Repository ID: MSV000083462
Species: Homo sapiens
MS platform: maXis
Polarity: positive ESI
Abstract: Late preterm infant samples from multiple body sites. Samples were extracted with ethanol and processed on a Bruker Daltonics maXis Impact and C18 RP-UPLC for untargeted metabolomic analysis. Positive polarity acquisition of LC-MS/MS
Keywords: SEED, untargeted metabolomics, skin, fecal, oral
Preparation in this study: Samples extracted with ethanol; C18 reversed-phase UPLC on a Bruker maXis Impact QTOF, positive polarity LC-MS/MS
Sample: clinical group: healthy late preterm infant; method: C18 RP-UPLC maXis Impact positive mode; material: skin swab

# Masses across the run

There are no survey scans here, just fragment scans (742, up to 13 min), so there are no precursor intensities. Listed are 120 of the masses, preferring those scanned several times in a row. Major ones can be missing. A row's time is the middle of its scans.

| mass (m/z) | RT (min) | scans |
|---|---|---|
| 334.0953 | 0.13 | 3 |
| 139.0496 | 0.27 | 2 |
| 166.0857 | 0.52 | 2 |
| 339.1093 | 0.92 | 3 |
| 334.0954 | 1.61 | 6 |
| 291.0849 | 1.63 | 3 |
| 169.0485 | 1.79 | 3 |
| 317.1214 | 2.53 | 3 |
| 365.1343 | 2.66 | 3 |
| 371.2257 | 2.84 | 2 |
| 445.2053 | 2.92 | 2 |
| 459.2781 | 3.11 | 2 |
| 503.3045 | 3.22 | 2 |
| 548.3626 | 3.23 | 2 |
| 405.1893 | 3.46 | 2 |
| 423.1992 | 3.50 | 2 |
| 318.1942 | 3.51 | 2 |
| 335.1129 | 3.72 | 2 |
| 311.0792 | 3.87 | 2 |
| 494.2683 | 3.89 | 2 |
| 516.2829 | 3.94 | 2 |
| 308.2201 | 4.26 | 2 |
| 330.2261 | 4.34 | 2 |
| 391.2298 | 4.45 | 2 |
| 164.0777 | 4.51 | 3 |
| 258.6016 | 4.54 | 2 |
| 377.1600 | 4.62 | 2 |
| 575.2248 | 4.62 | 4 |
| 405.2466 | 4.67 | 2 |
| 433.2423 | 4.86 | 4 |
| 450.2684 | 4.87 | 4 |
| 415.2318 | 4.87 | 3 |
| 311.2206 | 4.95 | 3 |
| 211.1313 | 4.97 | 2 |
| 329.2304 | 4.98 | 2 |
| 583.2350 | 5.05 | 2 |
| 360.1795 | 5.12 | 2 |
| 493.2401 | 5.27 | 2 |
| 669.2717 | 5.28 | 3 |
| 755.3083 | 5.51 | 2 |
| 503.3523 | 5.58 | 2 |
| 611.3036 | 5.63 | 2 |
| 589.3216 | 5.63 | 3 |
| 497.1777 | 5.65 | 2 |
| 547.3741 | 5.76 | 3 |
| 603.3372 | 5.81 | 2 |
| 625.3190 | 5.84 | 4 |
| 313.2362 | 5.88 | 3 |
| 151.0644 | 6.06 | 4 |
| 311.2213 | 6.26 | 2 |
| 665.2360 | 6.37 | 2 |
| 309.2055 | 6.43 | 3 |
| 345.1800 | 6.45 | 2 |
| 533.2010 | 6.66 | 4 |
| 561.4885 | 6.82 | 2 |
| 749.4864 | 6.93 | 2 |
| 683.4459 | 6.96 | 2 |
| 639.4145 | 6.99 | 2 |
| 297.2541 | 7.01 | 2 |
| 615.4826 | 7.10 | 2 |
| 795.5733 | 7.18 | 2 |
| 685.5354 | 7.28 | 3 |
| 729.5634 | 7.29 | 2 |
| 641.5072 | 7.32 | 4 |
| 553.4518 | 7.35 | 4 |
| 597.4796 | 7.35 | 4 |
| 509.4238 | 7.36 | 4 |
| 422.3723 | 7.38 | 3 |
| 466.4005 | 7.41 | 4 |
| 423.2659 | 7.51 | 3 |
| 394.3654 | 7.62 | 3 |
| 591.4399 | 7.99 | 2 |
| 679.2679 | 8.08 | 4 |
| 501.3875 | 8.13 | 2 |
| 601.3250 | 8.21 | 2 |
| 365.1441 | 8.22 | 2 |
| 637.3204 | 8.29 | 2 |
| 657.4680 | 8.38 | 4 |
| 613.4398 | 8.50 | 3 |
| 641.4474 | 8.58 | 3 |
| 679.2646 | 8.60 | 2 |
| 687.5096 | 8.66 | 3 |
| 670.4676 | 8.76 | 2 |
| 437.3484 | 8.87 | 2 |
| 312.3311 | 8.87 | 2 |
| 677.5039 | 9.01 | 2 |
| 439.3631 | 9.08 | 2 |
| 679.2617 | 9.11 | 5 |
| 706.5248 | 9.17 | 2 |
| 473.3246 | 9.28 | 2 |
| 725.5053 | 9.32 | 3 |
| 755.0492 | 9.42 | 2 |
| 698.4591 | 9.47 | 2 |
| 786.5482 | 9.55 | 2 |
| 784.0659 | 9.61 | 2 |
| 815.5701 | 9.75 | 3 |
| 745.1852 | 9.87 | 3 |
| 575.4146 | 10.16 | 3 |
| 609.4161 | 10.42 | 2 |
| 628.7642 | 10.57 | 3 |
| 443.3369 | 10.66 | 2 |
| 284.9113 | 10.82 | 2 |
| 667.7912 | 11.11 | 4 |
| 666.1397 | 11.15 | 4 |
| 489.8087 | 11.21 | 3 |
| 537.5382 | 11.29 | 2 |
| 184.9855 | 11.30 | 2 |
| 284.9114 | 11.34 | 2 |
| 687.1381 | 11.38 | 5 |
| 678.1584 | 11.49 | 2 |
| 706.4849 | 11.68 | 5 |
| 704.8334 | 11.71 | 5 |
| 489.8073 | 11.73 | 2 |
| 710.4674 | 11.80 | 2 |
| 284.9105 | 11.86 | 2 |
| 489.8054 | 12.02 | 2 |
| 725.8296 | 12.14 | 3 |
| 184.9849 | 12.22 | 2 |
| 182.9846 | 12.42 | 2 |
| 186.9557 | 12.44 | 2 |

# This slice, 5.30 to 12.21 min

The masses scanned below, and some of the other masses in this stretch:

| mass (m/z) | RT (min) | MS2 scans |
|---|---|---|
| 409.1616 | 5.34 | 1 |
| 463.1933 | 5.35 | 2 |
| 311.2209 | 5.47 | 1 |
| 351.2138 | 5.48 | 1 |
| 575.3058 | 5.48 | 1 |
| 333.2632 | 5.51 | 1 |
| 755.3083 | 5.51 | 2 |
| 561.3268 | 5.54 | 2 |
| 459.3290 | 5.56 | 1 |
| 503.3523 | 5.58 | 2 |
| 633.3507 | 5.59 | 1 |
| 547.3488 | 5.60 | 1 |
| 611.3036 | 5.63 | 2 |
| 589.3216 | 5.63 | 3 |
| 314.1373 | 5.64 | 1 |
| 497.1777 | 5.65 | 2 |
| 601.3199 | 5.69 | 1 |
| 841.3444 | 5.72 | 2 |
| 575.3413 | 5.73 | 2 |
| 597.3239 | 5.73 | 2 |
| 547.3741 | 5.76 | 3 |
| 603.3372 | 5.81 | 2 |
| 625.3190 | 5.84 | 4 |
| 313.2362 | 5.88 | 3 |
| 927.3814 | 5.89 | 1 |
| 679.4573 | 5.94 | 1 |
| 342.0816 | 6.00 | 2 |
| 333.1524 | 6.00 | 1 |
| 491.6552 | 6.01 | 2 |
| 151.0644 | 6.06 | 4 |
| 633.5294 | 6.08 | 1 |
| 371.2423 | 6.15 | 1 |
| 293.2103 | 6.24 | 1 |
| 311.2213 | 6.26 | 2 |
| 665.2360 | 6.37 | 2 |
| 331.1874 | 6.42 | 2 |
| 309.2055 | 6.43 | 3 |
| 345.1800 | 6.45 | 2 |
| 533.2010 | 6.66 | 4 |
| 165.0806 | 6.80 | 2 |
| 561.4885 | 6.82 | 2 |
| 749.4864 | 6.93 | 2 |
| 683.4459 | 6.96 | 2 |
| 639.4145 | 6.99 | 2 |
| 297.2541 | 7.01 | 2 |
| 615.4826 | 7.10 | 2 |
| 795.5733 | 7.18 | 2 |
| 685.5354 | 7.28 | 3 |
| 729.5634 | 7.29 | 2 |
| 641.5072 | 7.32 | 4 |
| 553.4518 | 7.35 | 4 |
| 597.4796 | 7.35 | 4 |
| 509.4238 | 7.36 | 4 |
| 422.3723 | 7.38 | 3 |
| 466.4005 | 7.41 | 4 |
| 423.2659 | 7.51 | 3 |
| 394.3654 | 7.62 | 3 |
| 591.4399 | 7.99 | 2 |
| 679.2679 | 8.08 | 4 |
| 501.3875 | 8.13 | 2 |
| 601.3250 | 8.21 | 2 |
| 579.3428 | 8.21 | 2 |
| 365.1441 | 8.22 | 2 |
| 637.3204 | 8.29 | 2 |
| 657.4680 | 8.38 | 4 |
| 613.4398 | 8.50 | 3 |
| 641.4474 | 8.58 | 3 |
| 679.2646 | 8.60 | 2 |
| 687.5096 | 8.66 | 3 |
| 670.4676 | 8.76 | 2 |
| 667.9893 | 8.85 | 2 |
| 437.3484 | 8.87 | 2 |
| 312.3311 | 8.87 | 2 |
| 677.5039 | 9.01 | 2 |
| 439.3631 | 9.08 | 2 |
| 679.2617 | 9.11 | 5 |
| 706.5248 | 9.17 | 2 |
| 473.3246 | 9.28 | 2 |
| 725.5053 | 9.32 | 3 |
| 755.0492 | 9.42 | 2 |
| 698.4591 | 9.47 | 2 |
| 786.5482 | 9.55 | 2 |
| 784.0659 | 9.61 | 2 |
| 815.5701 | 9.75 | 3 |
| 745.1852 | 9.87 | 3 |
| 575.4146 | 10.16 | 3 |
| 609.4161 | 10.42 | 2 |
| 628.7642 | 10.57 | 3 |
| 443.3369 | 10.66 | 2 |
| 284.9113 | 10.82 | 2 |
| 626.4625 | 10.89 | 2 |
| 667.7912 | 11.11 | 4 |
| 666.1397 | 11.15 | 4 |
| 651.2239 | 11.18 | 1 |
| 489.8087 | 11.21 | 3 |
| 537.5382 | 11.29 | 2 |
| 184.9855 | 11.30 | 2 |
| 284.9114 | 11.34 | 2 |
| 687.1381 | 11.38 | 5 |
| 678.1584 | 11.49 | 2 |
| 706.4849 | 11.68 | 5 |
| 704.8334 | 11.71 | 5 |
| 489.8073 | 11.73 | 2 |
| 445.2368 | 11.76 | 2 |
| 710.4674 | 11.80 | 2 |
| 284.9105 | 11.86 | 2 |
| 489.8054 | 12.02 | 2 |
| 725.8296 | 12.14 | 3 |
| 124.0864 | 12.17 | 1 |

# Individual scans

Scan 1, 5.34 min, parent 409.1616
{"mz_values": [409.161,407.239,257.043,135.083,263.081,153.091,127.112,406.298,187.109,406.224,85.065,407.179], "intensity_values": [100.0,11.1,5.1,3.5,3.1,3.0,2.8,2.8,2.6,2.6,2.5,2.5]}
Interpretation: Ion formula probably C22H26NaO6+. This scan alone may not settle the call.

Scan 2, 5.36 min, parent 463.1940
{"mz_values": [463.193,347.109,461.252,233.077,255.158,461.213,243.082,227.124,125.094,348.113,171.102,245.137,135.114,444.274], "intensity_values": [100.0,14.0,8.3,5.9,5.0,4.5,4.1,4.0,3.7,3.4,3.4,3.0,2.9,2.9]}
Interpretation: Ion formula probably C22H32NaO9+. This scan alone may not settle the call. Confidence 0.78.
Peaks: 125.094: C6H14NaO+; 171.102: C9H15O3+; 227.124: C10H20NaO4+; 233.077: C11H14NaO4+; 347.109: C16H20NaO7+; 463.193: C22H32NaO9+ (precursor)

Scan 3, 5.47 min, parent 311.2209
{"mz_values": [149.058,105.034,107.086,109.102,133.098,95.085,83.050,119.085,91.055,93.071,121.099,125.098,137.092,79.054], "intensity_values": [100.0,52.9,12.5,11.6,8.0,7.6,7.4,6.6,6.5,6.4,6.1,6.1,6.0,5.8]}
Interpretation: Composition C18H31O4+; not identified further. Some main peaks are unassigned, so the spectrum may be mixed.

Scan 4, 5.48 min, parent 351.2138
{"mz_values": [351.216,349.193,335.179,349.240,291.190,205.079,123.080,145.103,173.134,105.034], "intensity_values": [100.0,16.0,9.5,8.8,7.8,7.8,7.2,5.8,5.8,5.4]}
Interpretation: Ion formula probably C20H31O5+. This scan alone may not settle the call.

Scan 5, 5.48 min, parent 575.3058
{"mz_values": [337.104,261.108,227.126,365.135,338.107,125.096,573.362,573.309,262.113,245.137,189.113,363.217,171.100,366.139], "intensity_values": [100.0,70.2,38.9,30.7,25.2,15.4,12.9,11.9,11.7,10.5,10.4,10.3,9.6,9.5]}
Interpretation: Ion formula probably C28H47O12+. This scan alone may not settle the call. Some main peaks are unassigned, so the spectrum may be mixed.

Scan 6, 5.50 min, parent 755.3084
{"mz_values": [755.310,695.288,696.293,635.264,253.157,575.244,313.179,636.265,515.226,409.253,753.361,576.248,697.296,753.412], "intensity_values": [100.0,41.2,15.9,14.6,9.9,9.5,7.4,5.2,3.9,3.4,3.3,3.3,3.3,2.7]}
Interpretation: Ion formula probably C34H52NaO17+. Confidence 0.67.
Peaks: 575.244: C28H40NaO11+; 695.288: C32H48NaO15+ (C2H4O2 lost); 755.310: C34H52NaO17+ (precursor)

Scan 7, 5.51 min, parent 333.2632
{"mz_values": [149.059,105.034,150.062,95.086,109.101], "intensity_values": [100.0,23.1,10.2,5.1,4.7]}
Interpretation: Composition C18H37O5+; not identified further. This scan alone may not settle the call.

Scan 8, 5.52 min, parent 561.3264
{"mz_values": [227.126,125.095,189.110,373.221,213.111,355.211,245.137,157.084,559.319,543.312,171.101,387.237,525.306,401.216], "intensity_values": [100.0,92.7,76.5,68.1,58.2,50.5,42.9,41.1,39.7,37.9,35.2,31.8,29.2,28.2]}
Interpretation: Ion formula probably C28H49O11+.
Peaks: 125.095: C8H13O+; 157.084: C8H13O3+; 171.101: C9H15O3+; 189.110: C9H17O4+; 213.111: C11H17O4+; 227.126: C12H19O4+; 245.137: C12H21O5+; 355.211: C19H31O6+; 373.221: C19H33O7+; 387.237: C20H35O7+; 401.216: C20H33O8+; 525.306: C28H45O9+ (2 H2O lost); 543.312: C28H47O10+ (H2O lost)

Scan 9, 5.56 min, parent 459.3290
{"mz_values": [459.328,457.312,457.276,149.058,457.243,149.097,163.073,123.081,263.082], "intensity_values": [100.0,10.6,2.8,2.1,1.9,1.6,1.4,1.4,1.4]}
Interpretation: Tentative formulas, best first: C23H48NaO7+, score 0.08. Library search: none.

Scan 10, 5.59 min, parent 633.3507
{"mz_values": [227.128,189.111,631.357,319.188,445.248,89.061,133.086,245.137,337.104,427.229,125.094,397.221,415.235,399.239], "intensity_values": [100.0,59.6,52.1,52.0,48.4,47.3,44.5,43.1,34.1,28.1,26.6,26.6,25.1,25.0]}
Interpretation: Ion formula probably C31H53O13+.
Peaks: 89.061: C4H9O2+; 133.086: C6H13O3+; 189.111: C9H17O4+; 227.128: C12H19O4+; 245.137: C12H21O5+; 319.188: C19H27O4+; 397.221: C21H33O7+; 399.239: C21H35O7+; 415.235: C21H35O8+; 427.229: C22H35O8+; 445.248: C22H37O9+

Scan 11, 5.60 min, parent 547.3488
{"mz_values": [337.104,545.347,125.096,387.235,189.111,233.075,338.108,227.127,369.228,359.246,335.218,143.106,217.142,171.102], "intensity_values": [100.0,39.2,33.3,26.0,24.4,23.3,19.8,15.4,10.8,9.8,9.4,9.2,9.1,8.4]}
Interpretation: Ion formula probably C28H51O10+. This scan alone may not settle the call.

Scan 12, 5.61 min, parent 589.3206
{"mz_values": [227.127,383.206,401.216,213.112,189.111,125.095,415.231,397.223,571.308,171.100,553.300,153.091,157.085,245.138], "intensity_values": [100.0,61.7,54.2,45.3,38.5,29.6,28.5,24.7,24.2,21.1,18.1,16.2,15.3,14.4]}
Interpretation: Ion formula probably C29H49O12+.
Peaks: 125.095: C8H13O+; 153.091: C9H13O2+; 157.085: C8H13O3+; 171.100: C9H15O3+; 189.111: C9H17O4+; 213.112: C11H17O4+; 227.127: C12H19O4+; 245.138: C12H21O5+; 383.206: C20H31O7+; 397.223: C21H33O7+; 401.216: C20H33O8+; 415.231: C21H35O8+; 553.300: C29H45O10+ (2 H2O lost); 571.308: C29H47O11+ (H2O lost)

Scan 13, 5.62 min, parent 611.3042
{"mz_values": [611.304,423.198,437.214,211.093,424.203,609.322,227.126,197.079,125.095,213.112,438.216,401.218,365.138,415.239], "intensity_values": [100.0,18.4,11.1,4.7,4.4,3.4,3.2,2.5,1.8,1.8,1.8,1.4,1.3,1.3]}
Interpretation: Ion formula probably C29H48NaO12+.
Peaks: 197.079: C8H14NaO4+; 211.093: C9H16NaO4+; 611.304: C29H48NaO12+ (precursor)

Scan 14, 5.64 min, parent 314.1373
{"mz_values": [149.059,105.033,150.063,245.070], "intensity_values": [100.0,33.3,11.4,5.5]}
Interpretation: Ion formula probably C18H20NO4+. This scan alone may not settle the call. Confidence 0.83.
Peaks: 105.033: C7H5O+; 149.059: C9H9O2+

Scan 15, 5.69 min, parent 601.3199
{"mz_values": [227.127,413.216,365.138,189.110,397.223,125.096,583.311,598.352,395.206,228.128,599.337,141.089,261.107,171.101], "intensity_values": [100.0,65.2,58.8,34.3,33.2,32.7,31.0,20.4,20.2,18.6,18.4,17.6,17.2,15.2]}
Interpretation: Ion formula probably C30H49O12+. Confidence 0.78.
Peaks: 125.096: C8H13O+; 171.101: C9H15O3+; 227.127: C12H19O4+; 395.206: C21H31O7+; 397.223: C21H33O7+; 413.216: C21H33O8+; 583.311: C30H47O11+ (H2O lost)

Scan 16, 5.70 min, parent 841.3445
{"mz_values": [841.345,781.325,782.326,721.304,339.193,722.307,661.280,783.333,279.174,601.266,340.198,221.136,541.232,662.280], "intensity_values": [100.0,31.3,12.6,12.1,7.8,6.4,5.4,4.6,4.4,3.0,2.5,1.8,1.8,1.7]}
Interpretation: Losses from the precursor: C2H4O2 to 781.325, C6H12O6 to 661.280. No confident formula. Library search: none.

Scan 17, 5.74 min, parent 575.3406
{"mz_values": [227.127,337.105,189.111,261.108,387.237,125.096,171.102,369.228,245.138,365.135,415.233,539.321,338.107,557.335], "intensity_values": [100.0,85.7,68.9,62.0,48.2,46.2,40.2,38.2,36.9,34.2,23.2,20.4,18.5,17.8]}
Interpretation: Ion formula probably C29H51O11+.
Peaks: 125.096: C8H13O+; 171.102: C9H15O3+; 189.111: C9H17O4+; 227.127: C12H19O4+; 245.138: C12H21O5+; 369.228: C20H33O6+; 387.237: C20H35O7+; 415.233: C21H35O8+; 539.321: C29H47O9+ (2 H2O lost); 557.335: C29H49O10+ (H2O lost)

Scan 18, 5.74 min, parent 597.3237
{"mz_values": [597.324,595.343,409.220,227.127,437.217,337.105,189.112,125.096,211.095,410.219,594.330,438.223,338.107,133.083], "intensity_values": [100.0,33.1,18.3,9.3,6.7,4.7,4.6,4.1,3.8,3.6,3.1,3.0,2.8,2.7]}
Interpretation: Composition C29H50NaO11+; not identified further. Confidence 0.98. Class: Glycerolipids.
Peaks: 125.096: C8H13O+; 189.112: C9H17O4+; 437.217: C21H34NaO8+; 597.324: C29H50NaO11+ (precursor)

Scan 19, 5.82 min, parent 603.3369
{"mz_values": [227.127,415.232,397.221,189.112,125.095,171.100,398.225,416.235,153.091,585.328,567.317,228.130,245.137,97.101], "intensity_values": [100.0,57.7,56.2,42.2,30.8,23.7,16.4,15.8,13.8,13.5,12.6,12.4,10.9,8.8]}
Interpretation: Ion formula probably C30H51O12+.
Peaks: 97.101: C7H13+; 125.095: C8H13O+; 153.091: C9H13O2+; 171.100: C9H15O3+; 189.112: C9H17O4+; 227.127: C12H19O4+; 245.137: C12H21O5+; 397.221: C21H33O7+; 415.232: C21H35O8+; 567.317: C30H47O10+ (2 H2O lost); 585.328: C30H49O11+ (H2O lost)

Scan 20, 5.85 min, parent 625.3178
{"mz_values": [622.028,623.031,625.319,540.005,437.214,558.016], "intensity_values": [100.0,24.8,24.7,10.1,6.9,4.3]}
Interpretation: Ion formula probably C30H50NaO12+. This scan alone may not settle the call. Some main peaks are unassigned, so the spectrum may be mixed.

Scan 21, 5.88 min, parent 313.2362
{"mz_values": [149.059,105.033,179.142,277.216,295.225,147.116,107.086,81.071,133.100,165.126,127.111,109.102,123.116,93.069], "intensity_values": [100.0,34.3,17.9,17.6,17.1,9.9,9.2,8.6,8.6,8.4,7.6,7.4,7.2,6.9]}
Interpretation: C18H33O4+; most likely C18H32O4 as [M+H]+. No structure assigned. Confidence 0.73.
Peaks: 81.071: C6H9+; 93.069: C7H9+; 105.033: C7H5O+; 107.086: C8H11+; 109.102: C8H13+; 123.116: C9H15+; 127.111: C8H15O+; 133.100: C10H13+; 147.116: C11H15+; 149.059: C9H9O2+; 179.142: C12H19O+; 277.216: C18H29O2+ (2 H2O lost); 295.225: C18H31O3+ (H2O lost)

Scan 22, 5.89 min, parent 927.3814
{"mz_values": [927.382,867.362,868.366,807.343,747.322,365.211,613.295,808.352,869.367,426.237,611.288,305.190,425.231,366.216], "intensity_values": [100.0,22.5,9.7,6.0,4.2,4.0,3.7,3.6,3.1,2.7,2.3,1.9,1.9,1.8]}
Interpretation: Losses from the precursor: C2H4O2 to 867.362, C6H12O6 to 747.322. No confident formula. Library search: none.

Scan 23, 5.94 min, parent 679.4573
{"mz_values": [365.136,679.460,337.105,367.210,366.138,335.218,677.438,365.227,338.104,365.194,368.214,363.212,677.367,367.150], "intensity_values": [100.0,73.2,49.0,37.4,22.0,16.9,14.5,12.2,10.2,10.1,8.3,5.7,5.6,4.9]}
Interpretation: Tentative formulas, best first: C35H68O10P+, score 0.09. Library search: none.

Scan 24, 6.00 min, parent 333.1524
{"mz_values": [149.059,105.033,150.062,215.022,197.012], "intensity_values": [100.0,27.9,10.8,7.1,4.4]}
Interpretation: [M+NH4]+ of C18H18O5; best candidate, uncertain: Diethylene glycol dibenzoate, O=C(OCCOCCOC(=O)c1ccccc1)c1ccccc1. What was isolated is the M+1 isotope of that ion. Confidence 0.68.

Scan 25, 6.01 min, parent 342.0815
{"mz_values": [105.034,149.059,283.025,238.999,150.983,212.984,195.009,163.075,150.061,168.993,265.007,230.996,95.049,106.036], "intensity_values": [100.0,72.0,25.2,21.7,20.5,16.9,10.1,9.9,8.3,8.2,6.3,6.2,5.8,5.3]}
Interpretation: Probably not a sample metabolite as such: calcium adduct ion, CaC17H19N2OCl+. Confidence 0.55.

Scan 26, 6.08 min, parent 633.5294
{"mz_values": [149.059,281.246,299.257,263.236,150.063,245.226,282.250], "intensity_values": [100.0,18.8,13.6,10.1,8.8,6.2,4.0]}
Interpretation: Ion formula probably C36H73O8+. Confidence 0.67.
Peaks: 149.059: C9H9O2+; 245.226: C18H29+; 263.236: C18H31O+; 281.246: C18H33O2+; 299.257: C18H35O3+

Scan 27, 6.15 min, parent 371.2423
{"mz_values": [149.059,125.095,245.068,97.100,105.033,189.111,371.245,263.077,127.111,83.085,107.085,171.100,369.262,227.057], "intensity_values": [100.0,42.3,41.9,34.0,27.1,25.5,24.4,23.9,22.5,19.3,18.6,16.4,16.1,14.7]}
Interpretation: Small ions: 97.100 C7H13+, 83.085 C6H11+. No confident formula. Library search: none.

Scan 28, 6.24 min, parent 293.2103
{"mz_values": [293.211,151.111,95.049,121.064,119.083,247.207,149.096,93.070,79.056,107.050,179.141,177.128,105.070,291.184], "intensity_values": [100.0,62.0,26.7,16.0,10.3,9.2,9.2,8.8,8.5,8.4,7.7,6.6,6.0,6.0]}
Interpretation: Ion formula probably C18H29O3+. Confidence 0.64.
Peaks: 79.056: C6H7+; 93.070: C7H9+; 95.049: C6H7O+; 105.070: C8H9+; 107.050: C7H7O+; 121.064: C8H9O+; 149.096: C10H13O+; 151.111: C10H15O+; 177.128: C12H17O+; 247.207: C17H27O+ (CH2O2 lost); 293.211: C18H29O3+ (precursor)

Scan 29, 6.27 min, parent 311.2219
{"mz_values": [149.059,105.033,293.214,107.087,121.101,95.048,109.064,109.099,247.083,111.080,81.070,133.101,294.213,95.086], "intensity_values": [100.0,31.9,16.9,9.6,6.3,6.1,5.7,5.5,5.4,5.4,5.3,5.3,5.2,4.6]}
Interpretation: C18H31O4+; most likely C18H30O4 as [M+H]+. No structure assigned. Confidence 0.87.
Peaks: 81.070: C6H9+; 95.048: C6H7O+; 95.086: C7H11+; 105.033: C7H5O+; 107.087: C8H11+; 109.064: C7H9O+; 109.099: C8H13+; 111.080: C7H11O+; 121.101: C9H13+; 133.101: C10H13+; 149.059: C9H9O2+; 293.214: C18H29O3+ (H2O lost)

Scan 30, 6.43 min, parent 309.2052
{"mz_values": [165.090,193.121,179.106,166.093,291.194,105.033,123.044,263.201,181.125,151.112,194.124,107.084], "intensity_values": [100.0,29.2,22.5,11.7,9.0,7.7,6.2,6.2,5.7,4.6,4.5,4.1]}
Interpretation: C18H29O4+; most likely C18H28O4 as [M+H]+. No structure assigned. Confidence 0.96.
Peaks: 105.033: C7H5O+; 107.084: C8H11+; 123.044: C7H7O2+; 151.112: C10H15O+; 165.090: C10H13O2+; 179.106: C11H15O2+; 193.121: C12H17O2+; 263.201: C17H27O2+ (CH2O2 lost); 291.194: C18H27O3+ (H2O lost)

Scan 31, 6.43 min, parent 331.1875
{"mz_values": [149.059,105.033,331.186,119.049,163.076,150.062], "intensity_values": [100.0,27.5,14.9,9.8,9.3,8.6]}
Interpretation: Comes out with scan 30, and together they fit one molecule, C18H28O4, as [M+H]+ there and [M+Na]+ here. [M+Na]+ of C18H28O4; best candidate, uncertain: 2-(2-heptoxyethoxy)ethyl benzoate, CCCCCCCOCCOCCOC(=O)c1ccccc1. Confidence 0.58.
Peaks: 119.049: C8H7O+; 163.076: C10H11O2+; 331.186: C18H28NaO4+ (precursor)
Chance of each structure for C18H28O4 [M+Na]+: 2-(2-heptoxyethoxy)ethyl benzoate, CCCCCCCOCCOCCOC(=O)c1ccccc1 0.58; not listed 0.42

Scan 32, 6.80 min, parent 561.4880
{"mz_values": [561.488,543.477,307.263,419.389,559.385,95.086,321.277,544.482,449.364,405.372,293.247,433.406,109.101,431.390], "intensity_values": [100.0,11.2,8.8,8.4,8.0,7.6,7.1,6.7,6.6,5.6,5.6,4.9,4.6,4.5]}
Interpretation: Composition C36H65O4+; not identified further. Confidence 1.00. Class: Fatty Acyls.
Peaks: 95.086: C7H11+; 109.101: C8H13+; 293.247: C19H33O2+; 307.263: C20H35O2+; 321.277: C21H37O2+; 405.372: C27H49O2+; 419.389: C28H51O2+; 431.390: C29H51O2+; 433.406: C29H53O2+; 449.364: C28H49O4+; 543.477: C36H63O3+ (H2O lost); 561.488: C36H65O4+ (precursor)

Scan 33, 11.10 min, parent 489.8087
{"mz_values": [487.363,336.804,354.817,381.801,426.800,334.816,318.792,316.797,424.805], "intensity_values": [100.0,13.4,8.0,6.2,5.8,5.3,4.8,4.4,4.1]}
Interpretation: Reads as inorganic or metal-containing ion. Confidence 0.80.

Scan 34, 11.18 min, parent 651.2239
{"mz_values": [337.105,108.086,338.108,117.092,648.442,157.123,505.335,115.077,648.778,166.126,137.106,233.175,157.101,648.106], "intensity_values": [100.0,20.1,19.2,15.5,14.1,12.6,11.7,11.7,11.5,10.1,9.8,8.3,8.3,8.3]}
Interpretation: Composition C36H36NaO10+; not identified further. Confidence 0.96.
Peaks: 115.077: C6H11O2+; 117.092: C6H13O2+; 157.101: C12H13+; 157.123: C9H17O2+; 233.175: C12H25O4+

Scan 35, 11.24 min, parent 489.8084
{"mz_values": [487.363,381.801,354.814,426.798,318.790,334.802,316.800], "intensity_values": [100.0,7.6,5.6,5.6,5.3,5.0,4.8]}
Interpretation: Reads as inorganic or metal-containing ion. Confidence 0.80.

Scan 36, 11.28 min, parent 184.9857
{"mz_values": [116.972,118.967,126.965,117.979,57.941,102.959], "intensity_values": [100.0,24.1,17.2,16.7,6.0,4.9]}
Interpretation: Reads as inorganic or metal-containing ion. Confidence 0.80.

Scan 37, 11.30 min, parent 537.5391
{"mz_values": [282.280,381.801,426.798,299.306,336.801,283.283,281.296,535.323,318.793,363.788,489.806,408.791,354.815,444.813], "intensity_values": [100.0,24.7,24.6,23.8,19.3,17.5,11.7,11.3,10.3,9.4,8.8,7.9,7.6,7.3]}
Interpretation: [M+H]+ of C34H68N2O2; a weak lead is N-[2-(hexadecanoylamino)ethyl]hexadecanamide, CCCCCCCCCCCCCCCC(=O)NCCNC(=O)CCCCCCCCCCCCCCC or something close to it. Confidence 0.65. Class: Fatty Acyls.
Peaks: 281.296: C18H37N2+; 282.280: C18H36NO+; 299.306: C18H39N2O+

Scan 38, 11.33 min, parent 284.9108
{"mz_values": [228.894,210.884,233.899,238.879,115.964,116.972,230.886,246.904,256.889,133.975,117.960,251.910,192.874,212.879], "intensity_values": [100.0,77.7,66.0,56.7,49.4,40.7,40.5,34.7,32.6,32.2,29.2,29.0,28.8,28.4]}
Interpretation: Reads as inorganic or metal-containing ion. Confidence 0.80.

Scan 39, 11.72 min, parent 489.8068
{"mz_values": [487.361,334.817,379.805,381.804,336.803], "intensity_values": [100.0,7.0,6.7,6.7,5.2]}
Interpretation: Reads as inorganic or metal-containing ion. This scan alone may not settle the call. Confidence 0.78.

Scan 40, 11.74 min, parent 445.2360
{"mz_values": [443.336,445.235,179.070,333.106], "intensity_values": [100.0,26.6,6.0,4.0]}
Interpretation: Ion formula probably C20H39NaO7P+. Some main peaks are unassigned, so the spectrum may be mixed.

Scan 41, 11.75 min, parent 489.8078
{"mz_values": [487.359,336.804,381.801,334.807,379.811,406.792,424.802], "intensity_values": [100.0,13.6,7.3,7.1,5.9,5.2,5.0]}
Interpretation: Reads as inorganic or metal-containing ion. Confidence 0.80.

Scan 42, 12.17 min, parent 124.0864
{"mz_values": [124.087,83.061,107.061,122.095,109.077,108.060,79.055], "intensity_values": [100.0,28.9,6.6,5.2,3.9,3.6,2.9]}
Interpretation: Composition C6H10N3+; not identified further. Confidence 1.00.
Peaks: 83.061: C4H7N2+ (C2H3N lost); 107.061: C6H7N2+ (NH3 lost); 124.087: C6H10N3+ (precursor)

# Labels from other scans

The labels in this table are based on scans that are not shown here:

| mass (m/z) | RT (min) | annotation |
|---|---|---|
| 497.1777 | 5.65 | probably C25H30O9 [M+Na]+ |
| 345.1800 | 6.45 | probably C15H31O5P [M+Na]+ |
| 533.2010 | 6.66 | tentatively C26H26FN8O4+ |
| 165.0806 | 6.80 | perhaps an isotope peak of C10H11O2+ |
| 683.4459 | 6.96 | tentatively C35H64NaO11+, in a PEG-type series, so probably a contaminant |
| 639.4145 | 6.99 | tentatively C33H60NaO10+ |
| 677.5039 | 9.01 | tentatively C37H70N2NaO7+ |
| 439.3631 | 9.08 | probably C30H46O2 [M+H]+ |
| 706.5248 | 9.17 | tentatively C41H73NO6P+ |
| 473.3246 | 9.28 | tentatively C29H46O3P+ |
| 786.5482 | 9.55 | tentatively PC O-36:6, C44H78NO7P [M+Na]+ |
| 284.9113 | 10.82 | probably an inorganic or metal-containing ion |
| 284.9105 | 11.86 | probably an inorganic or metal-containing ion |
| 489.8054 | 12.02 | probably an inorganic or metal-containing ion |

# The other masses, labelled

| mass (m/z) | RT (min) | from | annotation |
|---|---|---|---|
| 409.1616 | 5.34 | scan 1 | tentatively C22H26NaO6+ |
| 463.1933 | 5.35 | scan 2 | tentatively C22H32NaO9+ |
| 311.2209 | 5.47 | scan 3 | probably C18H31O4+ (the spectrum may be mixed) |
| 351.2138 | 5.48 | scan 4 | tentatively C20H31O5+ |
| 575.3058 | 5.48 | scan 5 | tentatively C28H47O12+ (the spectrum may be mixed) |
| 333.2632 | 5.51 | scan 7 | probably C18H37O5+ |
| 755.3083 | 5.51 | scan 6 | tentatively C34H52NaO17+ |
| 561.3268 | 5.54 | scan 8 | tentatively C28H49O11+ |
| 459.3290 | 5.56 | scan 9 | unknown |
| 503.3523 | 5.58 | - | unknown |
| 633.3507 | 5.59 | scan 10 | tentatively C31H53O13+ |
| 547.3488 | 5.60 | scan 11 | tentatively C28H51O10+ |
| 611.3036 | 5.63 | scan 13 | tentatively C29H48NaO12+ |
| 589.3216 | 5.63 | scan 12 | tentatively C29H49O12+ |
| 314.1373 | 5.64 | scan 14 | tentatively C18H20NO4+ |
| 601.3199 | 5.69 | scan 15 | tentatively C30H49O12+ |
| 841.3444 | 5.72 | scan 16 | unknown |
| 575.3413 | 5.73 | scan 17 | tentatively C29H51O11+ |
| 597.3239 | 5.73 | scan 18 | C29H50NaO11+ |
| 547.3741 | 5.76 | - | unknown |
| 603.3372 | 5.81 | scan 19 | tentatively C30H51O12+ |
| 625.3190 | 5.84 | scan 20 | tentatively C30H50NaO12+ (the spectrum may be mixed) |
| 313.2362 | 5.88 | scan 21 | probably C18H32O4 [M+H]+ |
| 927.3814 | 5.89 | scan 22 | unknown |
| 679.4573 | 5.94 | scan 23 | unknown |
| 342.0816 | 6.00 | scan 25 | probably a calcium adduct ion |
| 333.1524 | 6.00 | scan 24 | perhaps an isotope peak of C18H22NO5+ |
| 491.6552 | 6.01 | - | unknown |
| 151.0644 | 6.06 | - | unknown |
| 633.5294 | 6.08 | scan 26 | tentatively C36H73O8+ |
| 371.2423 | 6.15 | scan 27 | unknown |
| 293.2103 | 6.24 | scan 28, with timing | probably [M+H-H2O]+ of the molecule that gives 311.2213 (C18H30O4) |
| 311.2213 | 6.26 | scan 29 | probably C18H30O4 [M+H]+ |
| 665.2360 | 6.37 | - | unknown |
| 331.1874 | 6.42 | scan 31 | tentatively 2-(2-heptoxyethoxy)ethyl benzoate, C18H28O4 [M+Na]+, usually a lab contaminant |
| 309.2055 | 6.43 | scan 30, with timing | probably [M+H]+ of the molecule that gives 331.1874 (tentatively 2-(2-heptoxyethoxy)ethyl benzoate), usually a lab contaminant |
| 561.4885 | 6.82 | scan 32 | C36H65O4+ |
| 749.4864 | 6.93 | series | probably an ethoxylated polymer, in a series with steps of C2H4O |
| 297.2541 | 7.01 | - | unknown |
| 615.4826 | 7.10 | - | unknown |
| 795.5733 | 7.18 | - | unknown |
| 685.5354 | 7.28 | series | probably an ethoxylated polymer, in a series with steps of C2H4O |
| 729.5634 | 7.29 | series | probably an ethoxylated polymer, in a series with steps of C2H4O |
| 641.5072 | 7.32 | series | probably an ethoxylated polymer, in a series with steps of C2H4O |
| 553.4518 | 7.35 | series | probably an ethoxylated polymer, in a series with steps of C2H4O |
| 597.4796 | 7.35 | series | probably an ethoxylated polymer, in a series with steps of C2H4O |
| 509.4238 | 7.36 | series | probably an ethoxylated polymer, in a series with steps of C2H4O |
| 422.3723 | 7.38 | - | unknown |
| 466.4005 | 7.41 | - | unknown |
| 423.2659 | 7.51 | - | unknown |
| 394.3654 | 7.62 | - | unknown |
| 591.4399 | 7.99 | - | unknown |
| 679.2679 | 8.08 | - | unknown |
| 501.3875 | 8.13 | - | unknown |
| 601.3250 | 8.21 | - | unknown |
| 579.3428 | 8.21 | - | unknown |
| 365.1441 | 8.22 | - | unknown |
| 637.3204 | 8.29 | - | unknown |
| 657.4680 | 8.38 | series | probably an ethoxylated polymer, in a series with steps of C2H4O |
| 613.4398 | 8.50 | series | probably an ethoxylated polymer, in a series with steps of C2H4O |
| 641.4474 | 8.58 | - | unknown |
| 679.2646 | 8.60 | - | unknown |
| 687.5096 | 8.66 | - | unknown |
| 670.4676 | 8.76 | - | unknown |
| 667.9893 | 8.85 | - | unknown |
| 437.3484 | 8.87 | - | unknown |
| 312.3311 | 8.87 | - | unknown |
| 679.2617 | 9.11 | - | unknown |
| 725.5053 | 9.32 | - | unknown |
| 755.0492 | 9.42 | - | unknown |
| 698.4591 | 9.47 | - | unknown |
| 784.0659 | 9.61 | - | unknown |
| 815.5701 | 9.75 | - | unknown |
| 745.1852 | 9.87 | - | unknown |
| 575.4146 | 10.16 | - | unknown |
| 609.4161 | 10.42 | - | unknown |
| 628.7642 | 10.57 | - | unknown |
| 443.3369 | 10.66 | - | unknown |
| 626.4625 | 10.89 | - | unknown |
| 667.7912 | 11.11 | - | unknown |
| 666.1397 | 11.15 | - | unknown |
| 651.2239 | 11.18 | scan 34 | C36H36NaO10+ |
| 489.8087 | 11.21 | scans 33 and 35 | probably an inorganic or metal-containing ion |
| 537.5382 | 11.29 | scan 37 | tentatively N-[2-(hexadecanoylamino)ethyl]hexadecanamide or an isomer, C34H68N2O2 [M+H]+, usually a lab contaminant |
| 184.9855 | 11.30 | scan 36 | probably an inorganic or metal-containing ion |
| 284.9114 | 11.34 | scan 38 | probably an inorganic or metal-containing ion |
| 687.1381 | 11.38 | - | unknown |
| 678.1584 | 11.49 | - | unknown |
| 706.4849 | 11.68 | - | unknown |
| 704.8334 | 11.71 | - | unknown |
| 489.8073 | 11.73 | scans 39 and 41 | probably an inorganic or metal-containing ion |
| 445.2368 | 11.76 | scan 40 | tentatively C20H39NaO7P+ (the spectrum may be mixed) |
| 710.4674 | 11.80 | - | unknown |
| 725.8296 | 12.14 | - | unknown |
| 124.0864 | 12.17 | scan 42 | C6H10N3+ |

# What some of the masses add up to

- At 6.26 min, 2 masses probably come from one molecule, C18H30O4: 311.2213 [M+H]+ and 293.2103 [M+H-H2O]+.
- At 6.42 min, 2 masses probably come from one molecule, tentatively 2-(2-heptoxyethoxy)ethyl benzoate (C18H28O4), usually a lab contaminant: 331.1874 [M+Na]+ and 309.2055 [M+H]+.